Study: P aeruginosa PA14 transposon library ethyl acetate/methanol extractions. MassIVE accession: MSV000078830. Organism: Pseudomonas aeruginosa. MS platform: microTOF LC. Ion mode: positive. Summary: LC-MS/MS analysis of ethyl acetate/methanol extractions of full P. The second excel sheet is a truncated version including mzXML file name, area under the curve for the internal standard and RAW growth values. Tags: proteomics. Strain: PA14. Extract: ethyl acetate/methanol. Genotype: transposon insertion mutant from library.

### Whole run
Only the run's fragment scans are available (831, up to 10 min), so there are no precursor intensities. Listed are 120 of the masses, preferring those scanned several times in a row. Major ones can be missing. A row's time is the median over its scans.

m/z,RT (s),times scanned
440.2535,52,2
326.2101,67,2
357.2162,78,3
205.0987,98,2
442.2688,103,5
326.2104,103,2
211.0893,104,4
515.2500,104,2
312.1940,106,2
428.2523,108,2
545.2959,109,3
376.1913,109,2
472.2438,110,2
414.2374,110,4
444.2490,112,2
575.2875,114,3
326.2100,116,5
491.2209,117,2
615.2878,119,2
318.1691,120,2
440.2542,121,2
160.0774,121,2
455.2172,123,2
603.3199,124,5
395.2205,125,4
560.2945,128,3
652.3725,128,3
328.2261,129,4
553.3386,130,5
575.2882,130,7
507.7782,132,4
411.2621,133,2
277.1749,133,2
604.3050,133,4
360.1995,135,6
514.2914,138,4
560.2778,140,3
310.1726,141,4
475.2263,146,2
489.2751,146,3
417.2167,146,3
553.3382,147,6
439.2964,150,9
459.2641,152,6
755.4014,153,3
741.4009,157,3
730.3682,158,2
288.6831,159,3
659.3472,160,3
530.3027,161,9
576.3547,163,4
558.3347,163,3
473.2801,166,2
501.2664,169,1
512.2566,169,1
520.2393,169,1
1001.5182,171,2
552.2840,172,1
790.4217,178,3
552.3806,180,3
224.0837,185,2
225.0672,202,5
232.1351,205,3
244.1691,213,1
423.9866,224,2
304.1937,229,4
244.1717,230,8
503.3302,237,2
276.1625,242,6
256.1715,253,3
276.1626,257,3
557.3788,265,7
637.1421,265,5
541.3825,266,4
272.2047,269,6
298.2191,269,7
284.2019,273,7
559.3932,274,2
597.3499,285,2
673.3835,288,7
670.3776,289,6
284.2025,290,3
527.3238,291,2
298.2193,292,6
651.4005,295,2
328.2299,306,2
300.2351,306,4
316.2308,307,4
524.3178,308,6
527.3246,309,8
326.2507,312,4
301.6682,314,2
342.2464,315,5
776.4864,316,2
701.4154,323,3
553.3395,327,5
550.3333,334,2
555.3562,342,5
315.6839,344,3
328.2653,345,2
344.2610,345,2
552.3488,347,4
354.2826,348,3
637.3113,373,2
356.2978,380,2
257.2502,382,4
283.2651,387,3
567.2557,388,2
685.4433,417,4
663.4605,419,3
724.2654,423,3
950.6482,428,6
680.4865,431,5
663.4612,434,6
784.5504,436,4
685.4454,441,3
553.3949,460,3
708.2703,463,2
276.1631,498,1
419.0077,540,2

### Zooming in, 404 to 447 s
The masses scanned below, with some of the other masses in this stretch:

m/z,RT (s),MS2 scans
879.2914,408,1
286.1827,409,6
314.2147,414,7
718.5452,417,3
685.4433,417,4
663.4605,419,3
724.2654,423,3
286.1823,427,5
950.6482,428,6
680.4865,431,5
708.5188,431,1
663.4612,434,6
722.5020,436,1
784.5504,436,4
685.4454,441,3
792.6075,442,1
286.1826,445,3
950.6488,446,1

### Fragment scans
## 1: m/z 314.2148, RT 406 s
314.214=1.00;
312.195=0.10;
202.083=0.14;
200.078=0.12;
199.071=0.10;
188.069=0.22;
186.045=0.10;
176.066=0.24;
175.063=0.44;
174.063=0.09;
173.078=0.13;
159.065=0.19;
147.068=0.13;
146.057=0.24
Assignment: Composition C20H28NO2+; not identified further. This scan alone may not settle the call.

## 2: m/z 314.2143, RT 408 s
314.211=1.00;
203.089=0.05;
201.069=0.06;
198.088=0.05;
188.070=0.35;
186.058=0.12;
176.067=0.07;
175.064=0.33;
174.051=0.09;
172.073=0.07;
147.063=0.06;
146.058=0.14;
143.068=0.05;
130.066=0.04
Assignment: Likely formula C20H27NO2 ([M+H]+, ion C20H28NO2+).

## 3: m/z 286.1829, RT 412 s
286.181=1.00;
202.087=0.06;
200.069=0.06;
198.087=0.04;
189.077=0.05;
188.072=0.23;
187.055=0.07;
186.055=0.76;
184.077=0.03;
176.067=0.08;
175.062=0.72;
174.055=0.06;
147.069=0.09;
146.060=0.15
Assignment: Likely calcium adduct ion: CaC15H29NNa+.

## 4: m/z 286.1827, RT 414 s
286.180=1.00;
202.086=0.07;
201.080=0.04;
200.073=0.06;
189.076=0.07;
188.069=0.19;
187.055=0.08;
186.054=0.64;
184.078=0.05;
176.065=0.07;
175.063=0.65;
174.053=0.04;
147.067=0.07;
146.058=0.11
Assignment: Likely calcium adduct ion: CaC15H29NNa+.

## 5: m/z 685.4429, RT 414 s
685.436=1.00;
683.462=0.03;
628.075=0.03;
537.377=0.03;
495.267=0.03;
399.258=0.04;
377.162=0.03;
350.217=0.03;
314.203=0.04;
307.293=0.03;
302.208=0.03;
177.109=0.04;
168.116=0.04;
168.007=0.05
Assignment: Ion formula probably C42H63NaO4P+. This ion alone may not settle the call.

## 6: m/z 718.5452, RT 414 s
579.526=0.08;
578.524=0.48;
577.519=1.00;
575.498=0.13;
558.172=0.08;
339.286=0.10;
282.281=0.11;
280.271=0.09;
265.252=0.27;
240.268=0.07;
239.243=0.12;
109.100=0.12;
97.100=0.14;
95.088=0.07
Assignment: Probably PE 34:1, C39H76NO8P, as [M+H]+.
Peak assignments: m/z 577.519 C37H69O4+; m/z 339.286 C21H39O3+; m/z 282.281 C18H36NO+; m/z 265.252 C18H33O+; m/z 240.268 C16H34N+; m/z 109.100 C8H13+; m/z 97.100 C7H13+

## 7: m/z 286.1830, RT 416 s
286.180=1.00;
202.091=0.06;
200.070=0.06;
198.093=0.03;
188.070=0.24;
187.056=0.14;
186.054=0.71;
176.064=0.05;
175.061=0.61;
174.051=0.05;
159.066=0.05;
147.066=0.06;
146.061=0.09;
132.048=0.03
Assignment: Likely calcium adduct ion: CaC15H29NNa+.

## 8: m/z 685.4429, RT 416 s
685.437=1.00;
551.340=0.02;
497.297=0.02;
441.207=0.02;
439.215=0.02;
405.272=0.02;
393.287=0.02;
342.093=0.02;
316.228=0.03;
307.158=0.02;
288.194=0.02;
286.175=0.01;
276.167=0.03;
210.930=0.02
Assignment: Ion formula probably C42H63NaO4P+. This ion alone may not settle the call.

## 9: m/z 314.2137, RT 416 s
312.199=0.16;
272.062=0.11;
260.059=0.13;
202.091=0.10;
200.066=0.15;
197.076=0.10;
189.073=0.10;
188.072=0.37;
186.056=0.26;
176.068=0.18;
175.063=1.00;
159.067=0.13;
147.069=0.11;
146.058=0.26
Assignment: Reads as metal adduct ion.

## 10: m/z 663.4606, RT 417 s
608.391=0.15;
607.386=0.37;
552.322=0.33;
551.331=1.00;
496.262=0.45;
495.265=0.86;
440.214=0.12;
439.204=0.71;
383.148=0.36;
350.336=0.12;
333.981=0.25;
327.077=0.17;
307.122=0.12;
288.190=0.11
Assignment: [M+H]+ of C42H63O4P, probably Tris(2,4-di-tert-butylphenyl)phosphate, CC(C)(C)c1ccc(OP(=O)(Oc2ccc(C(C)(C)C)cc2C(C)(C)C)Oc2ccc(C(C)(C)C)cc2C(C)(C)C)c(C(C)(C)C)c1. Likely class: Organic phosphoric acids and derivatives.
Peak assignments: m/z 607.386 C38H56O4P+ loss of C4H8; m/z 551.331 C34H48O4P+; m/z 495.265 C30H40O4P+; m/z 439.204 C26H32O4P+
Possible structures for C42H63O4P [M+H]+ (probability): Tris(2,4-di-tert-butylphenyl)phosphate, CC(C)(C)c1ccc(OP(=O)(Oc2ccc(C(C)(C)C)cc2C(C)(C)C)Oc2ccc(C(C)(C)C)cc2C(C)(C)C)c(C(C)(C)C)c1 (78%); something else (22%)

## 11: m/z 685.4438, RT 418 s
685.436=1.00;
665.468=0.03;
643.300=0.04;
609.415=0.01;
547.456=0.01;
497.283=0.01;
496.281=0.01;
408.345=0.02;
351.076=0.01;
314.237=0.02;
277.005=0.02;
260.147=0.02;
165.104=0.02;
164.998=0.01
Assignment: Elutes with scan 10, and together they fit one molecule, C42H63O4P, as [M+H]+ there and [M+Na]+ here. That would make the ion C42H63NaO4P+.

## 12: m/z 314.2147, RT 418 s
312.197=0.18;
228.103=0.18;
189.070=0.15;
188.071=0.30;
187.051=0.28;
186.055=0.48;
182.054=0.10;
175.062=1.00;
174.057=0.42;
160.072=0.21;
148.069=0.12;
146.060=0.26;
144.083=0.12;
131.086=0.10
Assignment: Ion formula probably C20H28NO2+.
Peak assignments: m/z 228.103 C14H14NO2+ loss of C6H14; m/z 188.071 C11H10NO2+; m/z 186.055 C11H8NO2+; m/z 174.057 C10H8NO2+; m/z 146.060 C9H8NO+; m/z 131.086 C10H11+
Possible structures for C20H27NO2 [M+H]+ (probability): 1-hydroxy-2-[(Z)-undec-4-enyl]quinolin-4-one, CCCCCCC=CCCCc1cc(=O)c2ccccc2n1O (14%); 1-methoxy-3-methyl-2-[(E)-non-2-enyl]quinolin-4-one, CCCCCCC=CCc1c(C)c(=O)c2ccccc2n1OC (5%); something else (81%)

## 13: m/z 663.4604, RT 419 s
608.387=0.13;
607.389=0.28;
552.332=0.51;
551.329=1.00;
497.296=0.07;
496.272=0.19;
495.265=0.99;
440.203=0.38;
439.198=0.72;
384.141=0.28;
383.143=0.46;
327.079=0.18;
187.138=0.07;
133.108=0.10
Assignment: [M+H]+ of C42H63O4P, probably Tris(2,4-di-tert-butylphenyl)phosphate, CC(C)(C)c1ccc(OP(=O)(Oc2ccc(C(C)(C)C)cc2C(C)(C)C)Oc2ccc(C(C)(C)C)cc2C(C)(C)C)c(C(C)(C)C)c1. Likely class: Organic phosphoric acids and derivatives.
Peak assignments: m/z 607.389 C38H56O4P+ loss of C4H8; m/z 551.329 C34H48O4P+; m/z 495.265 C30H40O4P+; m/z 439.198 C26H32O4P+; m/z 383.143 C22H24O4P+
Possible structures for C42H63O4P [M+H]+ (probability): Tris(2,4-di-tert-butylphenyl)phosphate, CC(C)(C)c1ccc(OP(=O)(Oc2ccc(C(C)(C)C)cc2C(C)(C)C)Oc2ccc(C(C)(C)C)cc2C(C)(C)C)c(C(C)(C)C)c1 (81%); something else (19%)

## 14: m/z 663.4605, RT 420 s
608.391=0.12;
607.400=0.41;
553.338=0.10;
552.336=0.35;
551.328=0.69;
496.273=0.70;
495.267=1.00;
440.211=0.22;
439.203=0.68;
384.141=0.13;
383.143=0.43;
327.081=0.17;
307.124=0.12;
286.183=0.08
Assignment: [M+H]+ of C42H63O4P, probably Tris(2,4-di-tert-butylphenyl)phosphate, CC(C)(C)c1ccc(OP(=O)(Oc2ccc(C(C)(C)C)cc2C(C)(C)C)Oc2ccc(C(C)(C)C)cc2C(C)(C)C)c(C(C)(C)C)c1.
Peak assignments: m/z 551.328 C34H48O4P+; m/z 495.267 C30H40O4P+; m/z 439.203 C26H32O4P+; m/z 383.143 C22H24O4P+
Possible structures for C42H63O4P [M+H]+ (probability): Tris(2,4-di-tert-butylphenyl)phosphate, CC(C)(C)c1ccc(OP(=O)(Oc2ccc(C(C)(C)C)cc2C(C)(C)C)Oc2ccc(C(C)(C)C)cc2C(C)(C)C)c(C(C)(C)C)c1 (80%); something else (20%)

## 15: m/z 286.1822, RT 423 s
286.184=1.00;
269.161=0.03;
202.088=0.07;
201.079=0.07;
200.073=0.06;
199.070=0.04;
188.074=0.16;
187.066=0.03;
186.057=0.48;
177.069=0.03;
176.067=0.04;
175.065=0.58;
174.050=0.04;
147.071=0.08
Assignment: Likely calcium adduct ion: CaC15H29NNa+.

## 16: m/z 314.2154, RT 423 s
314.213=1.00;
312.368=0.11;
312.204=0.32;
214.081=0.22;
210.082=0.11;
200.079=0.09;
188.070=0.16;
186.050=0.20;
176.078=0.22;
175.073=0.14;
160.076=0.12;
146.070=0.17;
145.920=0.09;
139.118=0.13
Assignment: Ion formula probably C20H28NO2+. This scan alone may not settle the call. Much of the strong signal is not assigned to this ion.

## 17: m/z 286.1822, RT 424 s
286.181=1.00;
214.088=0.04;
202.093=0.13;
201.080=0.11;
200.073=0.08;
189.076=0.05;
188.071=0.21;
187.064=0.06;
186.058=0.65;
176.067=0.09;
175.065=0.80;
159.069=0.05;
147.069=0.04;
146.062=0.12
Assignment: Likely calcium adduct ion: CaC15H29NNa+.

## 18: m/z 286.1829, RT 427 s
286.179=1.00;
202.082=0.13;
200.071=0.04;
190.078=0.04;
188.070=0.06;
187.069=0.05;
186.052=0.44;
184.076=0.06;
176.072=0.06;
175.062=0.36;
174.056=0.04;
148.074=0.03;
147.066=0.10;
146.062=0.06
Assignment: Likely formula C18H23NO2 ([M+H]+, ion C18H24NO2+). Likely class: Quinolines and derivatives.
Peak assignments: m/z 286.179 C18H24NO2+ precursor; m/z 200.071 C12H10NO2+ loss of C6H14; m/z 188.070 C11H10NO2+ loss of C7H14; m/z 184.076 C12H10NO+; m/z 176.072 C10H10NO2+; m/z 174.056 C10H8NO2+; m/z 146.062 C9H8NO+

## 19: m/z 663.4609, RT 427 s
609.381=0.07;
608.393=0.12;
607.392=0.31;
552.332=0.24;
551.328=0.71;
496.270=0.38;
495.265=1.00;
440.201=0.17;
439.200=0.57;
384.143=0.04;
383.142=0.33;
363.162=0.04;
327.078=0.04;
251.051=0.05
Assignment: [M+H]+ of C42H63O4P, probably Tris(2,4-di-tert-butylphenyl)phosphate, CC(C)(C)c1ccc(OP(=O)(Oc2ccc(C(C)(C)C)cc2C(C)(C)C)Oc2ccc(C(C)(C)C)cc2C(C)(C)C)c(C(C)(C)C)c1.
Peak assignments: m/z 607.392 C38H56O4P+ loss of C4H8; m/z 551.328 C34H48O4P+; m/z 495.265 C30H40O4P+; m/z 439.200 C26H32O4P+; m/z 383.142 C22H24O4P+
Possible structures for C42H63O4P [M+H]+ (probability): Tris(2,4-di-tert-butylphenyl)phosphate, CC(C)(C)c1ccc(OP(=O)(Oc2ccc(C(C)(C)C)cc2C(C)(C)C)Oc2ccc(C(C)(C)C)cc2C(C)(C)C)c(C(C)(C)C)c1 (83%); something else (17%)

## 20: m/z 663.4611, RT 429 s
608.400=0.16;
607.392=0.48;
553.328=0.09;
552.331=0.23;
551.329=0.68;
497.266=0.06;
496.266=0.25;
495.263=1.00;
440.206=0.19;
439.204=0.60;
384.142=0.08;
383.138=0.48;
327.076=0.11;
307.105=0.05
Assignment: [M+H]+ of C42H63O4P, probably Tris(2,4-di-tert-butylphenyl)phosphate, CC(C)(C)c1ccc(OP(=O)(Oc2ccc(C(C)(C)C)cc2C(C)(C)C)Oc2ccc(C(C)(C)C)cc2C(C)(C)C)c(C(C)(C)C)c1. Likely class: Organic phosphoric acids and derivatives.
Peak assignments: m/z 607.392 C38H56O4P+ loss of C4H8; m/z 551.329 C34H48O4P+; m/z 495.263 C30H40O4P+; m/z 439.204 C26H32O4P+; m/z 383.138 C22H24O4P+; m/z 327.076 C18H16O4P+
Possible structures for C42H63O4P [M+H]+ (probability): Tris(2,4-di-tert-butylphenyl)phosphate, CC(C)(C)c1ccc(OP(=O)(Oc2ccc(C(C)(C)C)cc2C(C)(C)C)Oc2ccc(C(C)(C)C)cc2C(C)(C)C)c(C(C)(C)C)c1 (83%); something else (17%)

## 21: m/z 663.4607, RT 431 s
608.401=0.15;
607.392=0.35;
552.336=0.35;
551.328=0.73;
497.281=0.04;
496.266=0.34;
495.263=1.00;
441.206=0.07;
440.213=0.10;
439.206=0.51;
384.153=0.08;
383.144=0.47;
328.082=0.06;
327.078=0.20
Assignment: Ion formula probably C42H64O4P+. This scan alone may not settle the call.
Peak assignments: m/z 607.392 C38H56O4P+ loss of C4H8; m/z 551.328 C34H48O4P+; m/z 497.281 C30H42O4P+; m/z 495.263 C30H40O4P+; m/z 439.206 C26H32O4P+; m/z 383.144 C22H24O4P+
Possible structures for C42H63O4P [M+H]+ (probability): Tris(2,4-di-tert-butylphenyl)phosphate, CC(C)(C)c1ccc(OP(=O)(Oc2ccc(C(C)(C)C)cc2C(C)(C)C)Oc2ccc(C(C)(C)C)cc2C(C)(C)C)c(C(C)(C)C)c1 (19%); tris(2,5-ditert-butylphenyl) phosphate, CC(C)(C)c1ccc(C(C)(C)C)c(OP(=O)(Oc2cc(C(C)(C)C)ccc2C(C)(C)C)Oc2cc(C(C)(C)C)ccc2C(C)(C)C)c1 (3%); something else (78%)

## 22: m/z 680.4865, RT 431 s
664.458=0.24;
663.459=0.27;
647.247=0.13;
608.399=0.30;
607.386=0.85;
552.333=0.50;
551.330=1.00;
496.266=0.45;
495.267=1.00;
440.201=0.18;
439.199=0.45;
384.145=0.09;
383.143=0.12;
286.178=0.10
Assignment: Elutes with scan 19, and together they fit one molecule, C42H63O4P, as [M+H]+ there and [M+NH4]+ here. That would make the ion C42H67NO4P+.
Peak assignments: m/z 663.459 C42H64O4P+ loss of NH3; m/z 607.386 C38H56O4P+ loss of C4H11N; m/z 551.330 C34H48O4P+; m/z 496.266 C29H39NO4P+; m/z 495.267 C30H40O4P+; m/z 439.199 C26H32O4P+; m/z 383.143 C22H24O4P+

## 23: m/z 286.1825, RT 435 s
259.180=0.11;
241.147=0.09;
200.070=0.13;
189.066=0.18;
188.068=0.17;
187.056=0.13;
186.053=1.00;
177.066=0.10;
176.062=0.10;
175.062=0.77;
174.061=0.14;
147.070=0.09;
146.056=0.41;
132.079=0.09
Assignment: Ion formula probably C18H24NO2+. This scan alone may not settle the call.
Peak assignments: m/z 200.070 C12H10NO2+ loss of C6H14; m/z 186.053 C11H8NO2+; m/z 132.079 C9H10N+

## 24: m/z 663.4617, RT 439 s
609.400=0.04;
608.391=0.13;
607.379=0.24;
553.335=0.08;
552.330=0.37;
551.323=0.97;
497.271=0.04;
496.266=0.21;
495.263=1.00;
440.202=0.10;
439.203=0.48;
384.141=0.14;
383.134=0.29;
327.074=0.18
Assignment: [M+H]+ of C42H63O4P, probably Tris(2,4-di-tert-butylphenyl)phosphate, CC(C)(C)c1ccc(OP(=O)(Oc2ccc(C(C)(C)C)cc2C(C)(C)C)Oc2ccc(C(C)(C)C)cc2C(C)(C)C)c(C(C)(C)C)c1. Likely class: Organic phosphoric acids and derivatives.
Peak assignments: m/z 551.323 C34H48O4P+; m/z 495.263 C30H40O4P+; m/z 439.203 C26H32O4P+; m/z 327.074 C18H16O4P+
Possible structures for C42H63O4P [M+H]+ (probability): Tris(2,4-di-tert-butylphenyl)phosphate, CC(C)(C)c1ccc(OP(=O)(Oc2ccc(C(C)(C)C)cc2C(C)(C)C)Oc2ccc(C(C)(C)C)cc2C(C)(C)C)c(C(C)(C)C)c1 (84%); something else (16%)

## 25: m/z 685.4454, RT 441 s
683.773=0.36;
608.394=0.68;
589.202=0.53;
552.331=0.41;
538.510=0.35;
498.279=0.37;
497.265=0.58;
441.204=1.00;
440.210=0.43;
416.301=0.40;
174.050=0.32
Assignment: Ion formula probably C42H63NaO4P+. This ion alone may not settle the call.

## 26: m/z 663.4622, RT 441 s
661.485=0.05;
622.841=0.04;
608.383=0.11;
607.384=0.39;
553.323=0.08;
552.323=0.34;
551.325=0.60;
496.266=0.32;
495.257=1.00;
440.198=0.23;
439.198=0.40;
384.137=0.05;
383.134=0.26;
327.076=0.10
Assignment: Ion formula probably C42H64O4P+. This scan alone may not settle the call. Much of the strong signal is not assigned to this ion.

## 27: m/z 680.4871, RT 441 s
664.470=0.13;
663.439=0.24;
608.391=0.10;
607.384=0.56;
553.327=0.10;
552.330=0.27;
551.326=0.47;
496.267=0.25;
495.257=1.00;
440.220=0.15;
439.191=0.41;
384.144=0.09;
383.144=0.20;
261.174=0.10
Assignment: This mass peaks at the same time as that of scan 19, and together they fit one molecule, C42H63O4P, as [M+H]+ there and [M+NH4]+ here. That would make the ion C42H67NO4P+.

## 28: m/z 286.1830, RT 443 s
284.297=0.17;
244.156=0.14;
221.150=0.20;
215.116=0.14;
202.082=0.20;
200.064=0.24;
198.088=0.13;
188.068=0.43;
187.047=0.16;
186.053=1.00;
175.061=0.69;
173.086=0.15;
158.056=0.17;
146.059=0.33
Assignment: Likely formula C18H23NO2 ([M+H]+, ion C18H24NO2+). Likely class: Quinolines and derivatives.
Peak assignments: m/z 188.068 C11H10NO2+ loss of C7H14; m/z 186.053 C11H8NO2+; m/z 146.059 C9H8NO+

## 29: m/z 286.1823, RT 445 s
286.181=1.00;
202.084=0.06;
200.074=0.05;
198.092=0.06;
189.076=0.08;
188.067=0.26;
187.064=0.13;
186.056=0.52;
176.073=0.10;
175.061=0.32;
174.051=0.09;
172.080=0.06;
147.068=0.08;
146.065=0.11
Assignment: Likely calcium adduct ion: CaC15H29NNa+.

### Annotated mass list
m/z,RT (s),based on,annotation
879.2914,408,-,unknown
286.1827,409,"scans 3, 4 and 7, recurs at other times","probably a calcium adduct ion (perhaps background, or a peak's tail)"
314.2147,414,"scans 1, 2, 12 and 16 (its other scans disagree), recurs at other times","probably C20H27NO2 [M+H]+ (perhaps background, or a peak's tail)"
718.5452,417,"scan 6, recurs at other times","likely PE 34:1, C39H76NO8P [M+H]+ (perhaps background, or a peak's tail)"
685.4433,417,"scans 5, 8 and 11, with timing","probably [M+Na]+ of the molecule that gives 663.4605 (likely Tris(2,4-di-tert-butylphenyl)phosphate), usually a lab contaminant"
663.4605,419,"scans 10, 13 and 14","likely Tris(2,4-di-tert-butylphenyl)phosphate, C42H63O4P [M+H]+, usually a lab contaminant"
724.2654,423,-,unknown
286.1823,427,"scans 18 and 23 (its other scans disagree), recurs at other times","probably C18H23NO2 [M+H]+ (perhaps background, or a peak's tail)"
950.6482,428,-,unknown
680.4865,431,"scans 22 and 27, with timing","probably [M+NH4]+ of the molecule that gives 663.4612 (likely Tris(2,4-di-tert-butylphenyl)phosphate), usually a lab contaminant"
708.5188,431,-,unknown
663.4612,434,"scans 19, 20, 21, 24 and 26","likely Tris(2,4-di-tert-butylphenyl)phosphate, C42H63O4P [M+H]+, usually a lab contaminant"
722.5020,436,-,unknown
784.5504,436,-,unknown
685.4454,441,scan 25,tentatively C42H63NaO4P+
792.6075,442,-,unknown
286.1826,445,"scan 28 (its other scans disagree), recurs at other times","probably C18H23NO2 [M+H]+ (perhaps background, or a peak's tail)"
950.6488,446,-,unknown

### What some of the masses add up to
- At 419 s, 2 masses probably come from one molecule, likely Tris(2,4-di-tert-butylphenyl)phosphate (C42H63O4P), usually a lab contaminant: 663.4605 [M+H]+ and 685.4433 [M+Na]+.
- At 434 s, 2 masses probably come from one molecule, likely Tris(2,4-di-tert-butylphenyl)phosphate (C42H63O4P), usually a lab contaminant: 663.4612 [M+H]+ and 680.4865 [M+NH4]+.